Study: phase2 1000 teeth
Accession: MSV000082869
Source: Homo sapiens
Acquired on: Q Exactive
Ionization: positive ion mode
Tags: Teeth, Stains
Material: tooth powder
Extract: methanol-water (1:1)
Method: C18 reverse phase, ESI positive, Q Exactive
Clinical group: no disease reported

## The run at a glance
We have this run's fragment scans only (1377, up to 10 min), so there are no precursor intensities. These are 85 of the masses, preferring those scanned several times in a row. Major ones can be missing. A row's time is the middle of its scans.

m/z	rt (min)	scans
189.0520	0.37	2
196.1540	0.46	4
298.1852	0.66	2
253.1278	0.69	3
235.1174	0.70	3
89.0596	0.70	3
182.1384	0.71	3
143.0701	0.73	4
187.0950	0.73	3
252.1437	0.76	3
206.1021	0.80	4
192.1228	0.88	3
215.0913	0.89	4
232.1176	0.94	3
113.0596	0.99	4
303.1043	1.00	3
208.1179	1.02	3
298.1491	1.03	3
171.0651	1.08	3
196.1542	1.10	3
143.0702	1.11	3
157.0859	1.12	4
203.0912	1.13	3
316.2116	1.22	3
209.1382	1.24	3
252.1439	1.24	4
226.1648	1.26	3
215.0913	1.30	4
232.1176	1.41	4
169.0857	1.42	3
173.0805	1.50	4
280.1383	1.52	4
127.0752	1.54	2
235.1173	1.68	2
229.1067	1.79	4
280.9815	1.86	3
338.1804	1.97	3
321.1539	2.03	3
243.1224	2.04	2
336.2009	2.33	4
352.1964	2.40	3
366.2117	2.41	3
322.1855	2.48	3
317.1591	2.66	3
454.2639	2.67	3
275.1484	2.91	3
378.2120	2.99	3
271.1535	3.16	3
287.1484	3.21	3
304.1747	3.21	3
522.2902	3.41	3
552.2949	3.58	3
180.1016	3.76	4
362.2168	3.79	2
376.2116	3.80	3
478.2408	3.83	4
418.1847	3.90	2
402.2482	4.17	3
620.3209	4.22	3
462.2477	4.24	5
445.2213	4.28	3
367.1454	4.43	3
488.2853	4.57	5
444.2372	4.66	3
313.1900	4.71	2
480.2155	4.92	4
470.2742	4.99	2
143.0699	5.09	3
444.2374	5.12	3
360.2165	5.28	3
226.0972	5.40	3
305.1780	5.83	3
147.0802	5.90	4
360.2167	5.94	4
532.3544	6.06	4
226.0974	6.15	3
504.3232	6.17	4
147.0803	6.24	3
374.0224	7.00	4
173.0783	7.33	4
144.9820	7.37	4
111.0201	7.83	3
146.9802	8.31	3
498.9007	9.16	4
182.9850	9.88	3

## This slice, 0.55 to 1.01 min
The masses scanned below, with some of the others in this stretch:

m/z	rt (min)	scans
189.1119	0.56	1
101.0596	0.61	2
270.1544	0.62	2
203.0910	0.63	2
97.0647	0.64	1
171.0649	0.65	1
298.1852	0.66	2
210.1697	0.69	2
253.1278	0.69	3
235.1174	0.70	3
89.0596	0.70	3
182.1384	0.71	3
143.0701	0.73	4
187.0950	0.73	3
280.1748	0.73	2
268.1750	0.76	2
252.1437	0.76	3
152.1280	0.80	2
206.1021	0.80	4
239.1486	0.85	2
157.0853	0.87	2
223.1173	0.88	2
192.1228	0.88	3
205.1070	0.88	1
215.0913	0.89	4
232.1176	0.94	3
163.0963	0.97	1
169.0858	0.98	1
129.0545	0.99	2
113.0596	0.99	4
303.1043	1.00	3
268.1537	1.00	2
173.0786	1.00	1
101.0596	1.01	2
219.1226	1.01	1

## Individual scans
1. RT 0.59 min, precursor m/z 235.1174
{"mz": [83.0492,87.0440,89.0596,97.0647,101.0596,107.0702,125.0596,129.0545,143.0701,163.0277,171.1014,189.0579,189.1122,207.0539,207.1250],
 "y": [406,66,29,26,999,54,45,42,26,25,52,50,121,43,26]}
C10H19O6+; most likely C10H18O6 as [M+H]+. No structure assigned.
Peak formulas, by exact mass:
83.0492 = C5H7O+ (C5H12O5 lost)
87.0440 = C4H7O2+ (C6H12O4 lost)
101.0596 = C5H9O2+ (C5H10O4 lost)
107.0702 = C4H11O3+ (C6H8O3 lost)
125.0596 = C7H9O2+
129.0545 = C6H9O3+ (C4H10O3 lost)
171.1014 = C9H15O3+ (CH2O2 + H2O lost)
189.1122 = C9H17O4+ (CH2O2 lost)
Possible structures for C10H18O6 [M+H]+ (probability):
6-[2-(2-hydroxyethoxy)ethoxy]-6-oxohexanoic acid, O=C(O)CCCCC(=O)OCCOCCO 18%
none of these 82%

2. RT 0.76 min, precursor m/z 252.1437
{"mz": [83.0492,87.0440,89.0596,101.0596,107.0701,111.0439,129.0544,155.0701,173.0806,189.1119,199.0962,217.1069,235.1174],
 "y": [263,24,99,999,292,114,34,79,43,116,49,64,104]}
Elutes with scan 1, and together they fit one molecule, C10H18O6, as [M+H]+ there and [M+NH4]+ here. The ion is then C10H22NO6+.
Peak formulas, by exact mass:
83.0492 = C5H7O+
89.0596 = C4H9O2+ (C6H13NO4 lost)
101.0596 = C5H9O2+ (C5H13NO4 lost)
107.0701 = C4H11O3+ (C6H11NO3 lost)
111.0439 = C6H7O2+
155.0701 = C8H11O3+
173.0806 = C8H13O4+
189.1119 = C9H17O4+ (CH5NO2 lost)
199.0962 = C10H15O4+ (2 H2O + NH3 lost)
217.1069 = C10H17O5+ (H2O + NH3 lost)
235.1174 = C10H19O6+ (NH3 lost)

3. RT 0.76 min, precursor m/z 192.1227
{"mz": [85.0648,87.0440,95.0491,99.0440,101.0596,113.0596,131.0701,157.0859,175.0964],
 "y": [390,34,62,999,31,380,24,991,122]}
Composition C8H18NO4+; not identified further.
Peak formulas, by exact mass:
85.0648 = C5H9O+ (C3H9NO3 lost)
95.0491 = C6H7O+
99.0440 = C5H7O2+
113.0596 = C6H9O2+
157.0859 = C8H13O3+ (H2O + NH3 lost)
175.0964 = C8H15O4+ (NH3 lost)

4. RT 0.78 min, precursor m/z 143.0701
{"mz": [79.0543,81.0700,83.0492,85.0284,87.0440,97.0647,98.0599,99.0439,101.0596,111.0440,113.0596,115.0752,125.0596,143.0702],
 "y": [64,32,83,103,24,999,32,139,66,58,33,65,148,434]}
Composition C7H11O3+; not identified further.
Peak formulas, by exact mass:
79.0543 = C6H7+ (CH2O2 + H2O lost)
83.0492 = C5H7O+ (C2H4O2 lost)
85.0284 = C4H5O2+ (C3H6O lost)
97.0647 = C6H9O+ (CH2O2 lost)
99.0439 = C5H7O2+ (C2H4O lost)
101.0596 = C5H9O2+ (C2H2O lost)
111.0440 = C6H7O2+ (CH4O lost)
115.0752 = C6H11O2+ (CO lost)
125.0596 = C7H9O2+ (H2O lost)
143.0702 = C7H11O3+ precursor

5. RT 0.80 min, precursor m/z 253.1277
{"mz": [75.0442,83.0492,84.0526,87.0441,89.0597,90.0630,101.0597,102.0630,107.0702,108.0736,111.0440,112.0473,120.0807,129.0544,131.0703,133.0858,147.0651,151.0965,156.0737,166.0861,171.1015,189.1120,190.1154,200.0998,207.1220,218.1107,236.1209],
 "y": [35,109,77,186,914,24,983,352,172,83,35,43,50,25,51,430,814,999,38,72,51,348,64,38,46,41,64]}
C10H21O7+; most likely C10H20O7 as [M+H]+. No structure assigned.
Peak formulas, by exact mass:
83.0492 = C5H7O+
87.0441 = C4H7O2+ (C6H14O5 lost)
89.0597 = C4H9O2+ (C6H12O5 lost)
101.0597 = C5H9O2+ (C5H12O5 lost)
107.0702 = C4H11O3+ (C6H10O4 lost)
131.0703 = C6H11O3+ (C4H10O4 lost)
133.0858 = C6H13O3+ (C4H8O4 lost)
147.0651 = C6H11O4+ (C4H10O3 lost)
151.0965 = C6H15O4+ (C4H6O3 lost)
171.1015 = C9H15O3+
189.1120 = C9H17O4+ (CH2O2 + H2O lost)
207.1220 = C9H19O5+ (CH2O2 lost)

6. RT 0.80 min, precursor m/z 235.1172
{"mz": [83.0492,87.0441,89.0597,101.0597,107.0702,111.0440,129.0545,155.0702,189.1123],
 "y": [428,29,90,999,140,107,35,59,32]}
C10H19O6+; most likely C10H18O6 as [M+H]+. No structure assigned.
Peak formulas, by exact mass:
83.0492 = C5H7O+ (C5H12O5 lost)
89.0597 = C4H9O2+ (C6H10O4 lost)
101.0597 = C5H9O2+ (C5H10O4 lost)
107.0702 = C4H11O3+ (C6H8O3 lost)
111.0440 = C6H7O2+
155.0702 = C8H11O3+
Possible structures for C10H18O6 [M+H]+ (probability):
6-[2-(2-hydroxyethoxy)ethoxy]-6-oxohexanoic acid, O=C(O)CCCCC(=O)OCCOCCO 18%
none of these 82%

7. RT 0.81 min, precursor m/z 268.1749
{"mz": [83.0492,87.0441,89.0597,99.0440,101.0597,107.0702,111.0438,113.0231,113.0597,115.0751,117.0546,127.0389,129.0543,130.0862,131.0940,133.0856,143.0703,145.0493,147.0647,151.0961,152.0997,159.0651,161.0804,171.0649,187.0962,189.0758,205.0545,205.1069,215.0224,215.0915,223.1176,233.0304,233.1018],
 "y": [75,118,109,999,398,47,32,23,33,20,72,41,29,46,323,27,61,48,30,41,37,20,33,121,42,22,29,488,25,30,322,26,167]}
Composition C11H26NO6+; not identified further.
Peak formulas, by exact mass:
83.0492 = C5H7O+
87.0441 = C4H7O2+
89.0597 = C4H9O2+ (C7H17NO4 lost)
99.0440 = C5H7O2+
101.0597 = C5H9O2+
107.0702 = C4H11O3+ (C7H15NO3 lost)
117.0546 = C5H9O3+
127.0389 = C6H7O3+
143.0703 = C7H11O3+
145.0493 = C6H9O4+
151.0961 = C6H15O4+ (C5H11NO2 lost)
187.0962 = C9H15O4+
205.1069 = C9H17O5+
223.1176 = C9H19O6+ (C2H7N lost)

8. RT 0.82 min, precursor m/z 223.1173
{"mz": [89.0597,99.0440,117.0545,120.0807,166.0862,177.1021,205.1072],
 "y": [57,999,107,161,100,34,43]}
Precursor ion composition C9H19O6+; no structure assigned.
Peak formulas, by exact mass:
89.0597 = C4H9O2+ (C5H10O4 lost)
99.0440 = C5H7O2+
117.0545 = C5H9O3+ (C4H10O3 lost)
205.1072 = C9H17O5+ (H2O lost)

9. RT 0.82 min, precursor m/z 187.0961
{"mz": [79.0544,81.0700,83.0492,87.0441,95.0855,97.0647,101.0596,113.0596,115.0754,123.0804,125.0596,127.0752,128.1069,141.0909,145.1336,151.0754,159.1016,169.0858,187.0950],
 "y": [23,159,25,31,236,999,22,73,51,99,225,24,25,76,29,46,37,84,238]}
Composition C9H15O4+; not identified further.
Peak formulas, by exact mass:
81.0700 = C6H9+ (C3H6O4 lost)
95.0855 = C7H11+ (C2H4O4 lost)
97.0647 = C6H9O+ (C3H6O3 lost)
113.0596 = C6H9O2+ (C3H6O2 lost)
115.0754 = C6H11O2+ (C3H4O2 lost)
123.0804 = C8H11O+ (CH2O2 + H2O lost)
125.0596 = C7H9O2+ (C2H6O2 lost)
141.0909 = C8H13O2+ (CH2O2 lost)
151.0754 = C9H11O2+ (2 H2O lost)
169.0858 = C9H13O3+ (H2O lost)
187.0950 = C9H15O4+ precursor

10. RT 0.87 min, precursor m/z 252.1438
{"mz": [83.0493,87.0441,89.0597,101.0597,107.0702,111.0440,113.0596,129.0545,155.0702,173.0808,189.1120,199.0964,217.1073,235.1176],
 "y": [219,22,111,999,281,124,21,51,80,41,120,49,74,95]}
This mass peaks at the same time as that of scan 1, and together they fit one molecule, C10H18O6, as [M+H]+ there and [M+NH4]+ here. The ion is then C10H22NO6+.
Peak formulas, by exact mass:
83.0493 = C5H7O+
89.0597 = C4H9O2+ (C6H13NO4 lost)
101.0597 = C5H9O2+ (C5H13NO4 lost)
107.0702 = C4H11O3+ (C6H11NO3 lost)
111.0440 = C6H7O2+
129.0545 = C6H9O3+
155.0702 = C8H11O3+
173.0808 = C8H13O4+
189.1120 = C9H17O4+ (CH5NO2 lost)
199.0964 = C10H15O4+ (2 H2O + NH3 lost)
217.1073 = C10H17O5+ (H2O + NH3 lost)
235.1176 = C10H19O6+ (NH3 lost)

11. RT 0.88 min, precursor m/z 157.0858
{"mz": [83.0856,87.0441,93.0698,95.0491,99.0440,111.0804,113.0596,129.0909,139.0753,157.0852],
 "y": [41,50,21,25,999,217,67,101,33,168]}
Composition C8H13O3+; not identified further.
Peak formulas, by exact mass:
83.0856 = C6H11+ (C2H2O3 lost)
87.0441 = C4H7O2+ (C4H6O lost)
99.0440 = C5H7O2+ (C3H6O lost)
111.0804 = C7H11O+ (CH2O2 lost)
113.0596 = C6H9O2+ (C2H4O lost)
129.0909 = C7H13O2+ (CO lost)
157.0852 = C8H13O3+ precursor

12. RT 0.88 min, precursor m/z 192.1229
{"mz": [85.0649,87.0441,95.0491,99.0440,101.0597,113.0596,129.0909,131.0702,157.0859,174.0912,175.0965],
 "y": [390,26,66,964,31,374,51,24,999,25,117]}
Composition C8H18NO4+; not identified further.
Peak formulas, by exact mass:
85.0649 = C5H9O+ (C3H9NO3 lost)
95.0491 = C6H7O+
99.0440 = C5H7O2+
113.0596 = C6H9O2+
129.0909 = C7H13O2+ (CH5NO2 lost)
157.0859 = C8H13O3+ (H2O + NH3 lost)
175.0965 = C8H15O4+ (NH3 lost)

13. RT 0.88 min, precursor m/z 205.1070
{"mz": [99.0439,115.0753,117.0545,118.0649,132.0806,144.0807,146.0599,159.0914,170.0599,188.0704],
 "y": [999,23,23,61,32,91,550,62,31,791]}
[M+H]+ of C9H16O5; best candidate, uncertain: 2-[2-(2-hydroxyethoxy)ethoxy]ethyl prop-2-enoate, C=CC(=O)OCCOCCOCCO. Much of the strong signal is not assigned to this ion.

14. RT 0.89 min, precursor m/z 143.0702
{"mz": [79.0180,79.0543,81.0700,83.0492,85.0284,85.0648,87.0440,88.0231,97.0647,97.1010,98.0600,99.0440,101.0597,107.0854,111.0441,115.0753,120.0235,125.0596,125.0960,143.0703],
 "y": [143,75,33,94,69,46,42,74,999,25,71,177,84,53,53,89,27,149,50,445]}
Composition C7H11O3+; not identified further.
Peak formulas, by exact mass:
79.0180 = C5H3O+
79.0543 = C6H7+ (CH2O2 + H2O lost)
83.0492 = C5H7O+ (C2H4O2 lost)
85.0284 = C4H5O2+ (C3H6O lost)
85.0648 = C5H9O+ (C2H2O2 lost)
87.0440 = C4H7O2+ (C3H4O lost)
97.0647 = C6H9O+ (CH2O2 lost)
99.0440 = C5H7O2+ (C2H4O lost)
101.0597 = C5H9O2+ (C2H2O lost)
111.0441 = C6H7O2+ (CH4O lost)
115.0753 = C6H11O2+ (CO lost)
125.0596 = C7H9O2+ (H2O lost)
143.0703 = C7H11O3+ precursor

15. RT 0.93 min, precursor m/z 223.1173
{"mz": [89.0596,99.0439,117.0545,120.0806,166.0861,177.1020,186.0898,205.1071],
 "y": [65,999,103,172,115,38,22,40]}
Tentative formulas, best first: C9H19O6+, score 0.89. If right, neutral C9H18O6, [M+H]+. If C9H19O6+: fragment formulas: 205.1071 C9H17O5+, 117.0545 C5H9O3+, 99.0439 C5H7O2+, 89.0596 C4H9O2+. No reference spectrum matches.

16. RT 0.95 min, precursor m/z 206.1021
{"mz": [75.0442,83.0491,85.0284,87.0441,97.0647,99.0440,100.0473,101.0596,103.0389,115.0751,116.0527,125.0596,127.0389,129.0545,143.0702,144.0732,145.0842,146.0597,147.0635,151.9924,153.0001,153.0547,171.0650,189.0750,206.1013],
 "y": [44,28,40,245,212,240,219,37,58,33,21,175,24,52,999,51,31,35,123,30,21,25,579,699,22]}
C8H16NO5+; most likely C8H12O5 as [M+NH4]+. No structure assigned.
Peak formulas, by exact mass:
75.0442 = C3H7O2+ (C5H9NO3 lost)
85.0284 = C4H5O2+ (C4H11NO3 lost)
87.0441 = C4H7O2+ (C4H9NO3 lost)
97.0647 = C6H9O+ (C2H7NO4 lost)
99.0440 = C5H7O2+ (C3H9NO3 lost)
103.0389 = C4H7O3+ (C4H9NO2 lost)
125.0596 = C7H9O2+
129.0545 = C6H9O3+ (C2H7NO2 lost)
143.0702 = C7H11O3+ (CH5NO2 lost)
171.0650 = C8H11O4+ (H2O + NH3 lost)
189.0750 = C8H13O5+ (NH3 lost)
206.1013 = C8H16NO5+ precursor

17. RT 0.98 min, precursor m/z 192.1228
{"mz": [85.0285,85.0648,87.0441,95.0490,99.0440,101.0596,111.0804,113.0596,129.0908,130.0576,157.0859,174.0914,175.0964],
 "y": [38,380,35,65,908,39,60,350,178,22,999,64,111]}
Composition C8H18NO4+; not identified further.
Peak formulas, by exact mass:
85.0648 = C5H9O+ (C3H9NO3 lost)
95.0490 = C6H7O+
99.0440 = C5H7O2+
111.0804 = C7H11O+
113.0596 = C6H9O2+
129.0908 = C7H13O2+ (CH5NO2 lost)
157.0859 = C8H13O3+ (H2O + NH3 lost)
175.0964 = C8H15O4+ (NH3 lost)

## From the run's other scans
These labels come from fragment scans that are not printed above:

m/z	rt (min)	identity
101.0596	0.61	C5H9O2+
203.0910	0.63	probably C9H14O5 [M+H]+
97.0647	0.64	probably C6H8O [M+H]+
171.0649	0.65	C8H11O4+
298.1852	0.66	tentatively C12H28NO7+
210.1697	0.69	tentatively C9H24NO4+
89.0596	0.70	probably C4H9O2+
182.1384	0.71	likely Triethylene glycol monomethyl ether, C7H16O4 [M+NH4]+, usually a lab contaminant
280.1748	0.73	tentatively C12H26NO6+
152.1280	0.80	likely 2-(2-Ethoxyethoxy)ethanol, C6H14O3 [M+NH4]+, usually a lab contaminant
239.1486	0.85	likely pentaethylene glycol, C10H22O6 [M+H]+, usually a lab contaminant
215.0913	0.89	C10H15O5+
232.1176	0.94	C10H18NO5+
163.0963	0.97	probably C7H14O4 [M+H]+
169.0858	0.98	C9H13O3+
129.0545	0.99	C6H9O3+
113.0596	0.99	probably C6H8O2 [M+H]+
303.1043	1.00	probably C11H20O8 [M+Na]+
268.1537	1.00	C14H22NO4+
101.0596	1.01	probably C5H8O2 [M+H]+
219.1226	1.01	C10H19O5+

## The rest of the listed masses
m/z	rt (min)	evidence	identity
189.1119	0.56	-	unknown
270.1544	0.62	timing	probably [M+NH4]+ of the molecule that gives 253.1278 (C10H20O7)
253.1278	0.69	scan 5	probably C10H20O7 [M+H]+
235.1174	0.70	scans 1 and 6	probably C10H18O6 [M+H]+
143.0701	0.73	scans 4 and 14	C7H11O3+
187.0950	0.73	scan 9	C9H15O4+
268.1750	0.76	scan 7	C11H26NO6+
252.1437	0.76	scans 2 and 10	C10H22NO6+
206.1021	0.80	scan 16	probably C8H12O5 [M+NH4]+
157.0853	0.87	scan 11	C8H13O3+
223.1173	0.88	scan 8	C9H19O6+
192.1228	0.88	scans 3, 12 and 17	C8H18NO4+
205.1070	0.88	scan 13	tentatively 2-[2-(2-hydroxyethoxy)ethoxy]ethyl prop-2-enoate, C9H16O5 [M+H]+ (the spectrum may be mixed), usually a lab contaminant
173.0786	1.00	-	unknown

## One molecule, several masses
- At 0.69 min, 2 masses probably come from one molecule, C10H20O7: 253.1278 [M+H]+ and 270.1544 [M+NH4]+.